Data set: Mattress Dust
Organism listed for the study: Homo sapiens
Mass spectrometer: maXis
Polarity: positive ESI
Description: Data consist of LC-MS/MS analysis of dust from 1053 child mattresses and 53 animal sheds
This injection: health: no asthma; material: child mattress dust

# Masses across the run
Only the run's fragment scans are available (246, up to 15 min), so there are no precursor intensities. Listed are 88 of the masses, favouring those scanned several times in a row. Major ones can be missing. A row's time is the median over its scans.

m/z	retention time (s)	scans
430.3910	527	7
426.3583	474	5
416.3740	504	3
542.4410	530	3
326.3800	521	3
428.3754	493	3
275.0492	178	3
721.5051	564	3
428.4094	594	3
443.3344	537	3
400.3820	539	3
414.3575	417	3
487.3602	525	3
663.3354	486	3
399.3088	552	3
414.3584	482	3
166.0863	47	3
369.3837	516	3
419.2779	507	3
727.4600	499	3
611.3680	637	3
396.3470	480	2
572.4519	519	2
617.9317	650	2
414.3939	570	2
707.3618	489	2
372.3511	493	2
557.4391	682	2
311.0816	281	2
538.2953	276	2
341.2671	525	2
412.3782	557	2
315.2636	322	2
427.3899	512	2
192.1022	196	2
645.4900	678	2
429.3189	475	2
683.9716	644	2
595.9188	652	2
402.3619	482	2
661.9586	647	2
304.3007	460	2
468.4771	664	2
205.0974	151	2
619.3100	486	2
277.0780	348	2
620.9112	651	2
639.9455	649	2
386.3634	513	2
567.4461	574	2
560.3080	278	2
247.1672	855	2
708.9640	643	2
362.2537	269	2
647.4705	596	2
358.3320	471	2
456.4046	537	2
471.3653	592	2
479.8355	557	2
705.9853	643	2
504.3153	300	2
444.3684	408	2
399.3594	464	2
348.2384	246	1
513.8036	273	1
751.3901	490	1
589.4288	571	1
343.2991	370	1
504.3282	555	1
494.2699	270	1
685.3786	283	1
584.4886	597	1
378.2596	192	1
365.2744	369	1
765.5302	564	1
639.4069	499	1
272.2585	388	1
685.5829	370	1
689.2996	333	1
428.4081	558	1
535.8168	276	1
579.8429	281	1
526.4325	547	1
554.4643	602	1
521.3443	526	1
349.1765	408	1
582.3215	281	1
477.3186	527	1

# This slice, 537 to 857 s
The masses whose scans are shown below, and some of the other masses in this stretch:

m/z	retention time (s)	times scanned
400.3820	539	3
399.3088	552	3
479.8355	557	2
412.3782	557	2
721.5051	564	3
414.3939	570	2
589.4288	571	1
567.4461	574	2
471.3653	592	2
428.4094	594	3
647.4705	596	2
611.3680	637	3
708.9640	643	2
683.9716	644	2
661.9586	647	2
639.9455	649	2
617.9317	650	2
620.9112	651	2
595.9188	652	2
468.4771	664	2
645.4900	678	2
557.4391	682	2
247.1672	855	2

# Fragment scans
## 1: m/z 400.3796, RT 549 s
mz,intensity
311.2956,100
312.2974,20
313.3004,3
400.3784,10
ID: Tentatively 2-hydroxyethyl-dimethyl-(2-octadecanoyloxyethyl)azanium, CCCCCCCCCCCCCCCCCC(=O)OCC[N+](C)(C)CCO or a related isomer (C24H50NO3, [M]+).
Peaks:
- 311.2956 = C20H39O2+ (loss of C4H11NO)
- 400.3784 = C24H50NO3+ (precursor)

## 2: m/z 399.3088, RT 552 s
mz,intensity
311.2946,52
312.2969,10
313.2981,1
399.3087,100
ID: Tentatively 2-[2-[2-(2-tridecan-7-yloxyethoxy)ethoxy]ethoxy]ethanol, CCCCCCC(CCCCCC)OCCOCCOCCOCCO or a related isomer (C21H44O5, [M+Na]+). Another ion of the same compound would help confirm this.
Peaks:
- 311.2946 = C20H39O2+
- 399.3087 = C21H44NaO5+ (precursor)

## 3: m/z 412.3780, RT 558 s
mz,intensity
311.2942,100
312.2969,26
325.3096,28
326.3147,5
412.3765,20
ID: Ion formula probably C25H50NO3+. Likely class: Fatty Acyls.
Peaks:
- 311.2942 = C20H39O2+
- 325.3096 = C21H41O2+ (loss of C4H9NO)
- 412.3765 = C25H50NO3+ (precursor)

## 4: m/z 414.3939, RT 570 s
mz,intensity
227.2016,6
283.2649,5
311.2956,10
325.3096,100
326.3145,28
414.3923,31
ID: Ion C25H52NO3+, likely [M]+ of C25H52NO3; structure open.
Peaks:
- 227.2016 = C14H27O2+
- 283.2649 = C18H35O2+
- 311.2956 = C20H39O2+
- 325.3096 = C21H41O2+ (loss of C4H11NO)
- 414.3923 = C25H52NO3+ (precursor)
Candidates for C25H52NO3 [M]+, with the chance of each:
- 0.11 CCCCCCCCCCCCCCCCCC(=O)OCCC[N+](C)(C)CCO (in silico)
- 0.89 none of these

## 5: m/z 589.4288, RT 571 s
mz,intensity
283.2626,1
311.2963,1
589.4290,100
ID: Tentatively CCCCCCCCCCCCCCOCCOCCOCCOCCOCCOCCOCCOCCO or a related isomer (C30H62O9, [M+Na]+). This scan alone may not settle the call.
Peaks:
- 283.2626 = C18H35O2+
- 311.2963 = C20H39O2+
- 589.4290 = C30H62NaO9+ (precursor)

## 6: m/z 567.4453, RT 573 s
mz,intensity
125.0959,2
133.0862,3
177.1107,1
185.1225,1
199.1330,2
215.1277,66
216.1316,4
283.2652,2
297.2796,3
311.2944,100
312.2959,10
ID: Comes out with scan 5, and together they fit one molecule, C30H62O9, as [M+Na]+ there and [M+H]+ here. That would make the ion C30H63O9+.
Peaks:
- 215.1277 = C11H19O4+
- 311.2944 = C20H39O2+
Candidates for C30H62O9 [M+H]+, with the chance of each:
- 0.31 CCCCCCCCCCCCCCOCCOCCOCCOCCOCCOCCOCCOCCO
- 0.69 none of these

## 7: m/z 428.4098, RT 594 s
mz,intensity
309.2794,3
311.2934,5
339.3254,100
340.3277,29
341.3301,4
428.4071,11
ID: Ion C26H54NO3+, likely [M]+ of C26H54NO3; structure open.
Peaks:
- 311.2934 = C20H39O2+
- 339.3254 = C22H43O2+ (loss of C4H11NO)
- 428.4071 = C26H54NO3+ (precursor)
Candidates for C26H54NO3 [M]+, with the chance of each:
- 0.17 CCCCCCCCCCCCCCCCCCCC(=O)OCC[N+](C)(C)CCO (in silico)
- 0.83 none of these

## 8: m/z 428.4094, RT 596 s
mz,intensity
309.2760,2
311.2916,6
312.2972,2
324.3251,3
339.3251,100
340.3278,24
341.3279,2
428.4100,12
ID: Ion C26H54NO3+, likely [M]+ of C26H54NO3; structure open.
Peaks:
- 311.2916 = C20H39O2+
- 339.3251 = C22H43O2+ (loss of C4H11NO)
- 428.4100 = C26H54NO3+ (precursor)
Candidates for C26H54NO3 [M]+, with the chance of each:
- 0.17 CCCCCCCCCCCCCCCCCCCC(=O)OCC[N+](C)(C)CCO (in silico)
- 0.83 none of these

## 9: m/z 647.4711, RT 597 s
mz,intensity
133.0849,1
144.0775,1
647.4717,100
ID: Ion C33H68NaO10+, likely [M+Na]+ of C33H68O10; structure open. This scan alone may not settle the call.
Peaks:
- 133.0849 = C6H13O3+
- 647.4717 = C33H68NaO10+ (precursor)
Candidates for C33H68O10 [M+Na]+, with the chance of each:
- 0.17 CCCCCCCCCCCCCCCOCCOCCOCCOCCOCCOCCOCCOCCOCCO
- 0.07 CCCCCCCCCCCCOCC(C)OCC(C)OCC(C)OCCOCCOCCOCCOCCOCCO
- 0.06 CCCCCCCCCCCCCOCCOCCOCCOCCOCCOCCOCCOCCOCCOCC
- 0.70 none of these

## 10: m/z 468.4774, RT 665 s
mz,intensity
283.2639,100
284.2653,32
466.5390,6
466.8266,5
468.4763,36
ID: Ion formula probably C30H62NO2+.
Peaks:
- 283.2639 = C18H35O2+
- 468.4763 = C30H62NO2+ (precursor)

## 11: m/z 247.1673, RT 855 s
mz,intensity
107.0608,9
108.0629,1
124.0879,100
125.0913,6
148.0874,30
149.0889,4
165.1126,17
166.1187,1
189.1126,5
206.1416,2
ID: Ion formula probably C12H19N6+.
Peaks:
- 107.0608 = C6H7N2+
- 124.0879 = C6H10N3+
- 148.0874 = C8H10N3+ (loss of C4H9N3)
- 165.1126 = C8H13N4+ (loss of C4H6N2)
- 189.1126 = C10H13N4+ (loss of C2H6N2)

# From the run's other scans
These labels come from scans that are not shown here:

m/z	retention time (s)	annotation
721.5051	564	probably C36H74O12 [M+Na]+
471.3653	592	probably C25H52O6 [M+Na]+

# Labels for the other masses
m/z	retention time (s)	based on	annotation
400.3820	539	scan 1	tentatively 2-hydroxyethyl-dimethyl-(2-octadecanoyloxyethyl)azanium or an isomer, C24H50NO3 [M]+, usually a lab contaminant
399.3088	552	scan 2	tentatively 2-[2-[2-(2-tridecan-7-yloxyethoxy)ethoxy]ethoxy]ethanol or an isomer, C21H44O5 [M+Na]+, usually a lab contaminant
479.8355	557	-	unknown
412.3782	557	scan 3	tentatively C25H50NO3+
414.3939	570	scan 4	probably C25H52NO3 [M]+
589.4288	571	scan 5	tentatively CCCCCCCCCCCCCCOCCOCCOCCOCCOCCOCCOCCOCCO or an isomer, C30H62O9 [M+Na]+, usually a lab contaminant
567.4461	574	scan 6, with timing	probably [M+H]+ of the molecule that gives 589.4288 (tentatively CCCCCCCCCCCCCCOCCOCCOCCOCCOCCOCCOCCOCCO or an isomer), usually a lab contaminant
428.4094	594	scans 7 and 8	probably C26H54NO3 [M]+
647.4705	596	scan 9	probably C33H68O10 [M+Na]+
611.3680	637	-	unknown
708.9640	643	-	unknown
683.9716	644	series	probably a PEG-type polymer or detergent, one of a series 44.026 Da apart in neutral mass
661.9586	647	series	probably a PEG-type polymer or detergent, one of a series 44.026 Da apart in neutral mass
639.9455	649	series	probably a PEG-type polymer or detergent, one of a series 44.026 Da apart in neutral mass
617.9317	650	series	probably a PEG-type polymer or detergent, one of a series 44.026 Da apart in neutral mass
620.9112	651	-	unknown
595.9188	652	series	probably a PEG-type polymer or detergent, one of a series 44.026 Da apart in neutral mass
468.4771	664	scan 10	tentatively C30H62NO2+
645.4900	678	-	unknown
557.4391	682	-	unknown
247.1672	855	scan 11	tentatively C12H19N6+

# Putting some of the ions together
- At 571 s, 2 masses probably come from one molecule, tentatively CCCCCCCCCCCCCCOCCOCCOCCOCCOCCOCCOCCOCCO or an isomer (C30H62O9), usually a lab contaminant: 589.4288 [M+Na]+ and 567.4461 [M+H]+.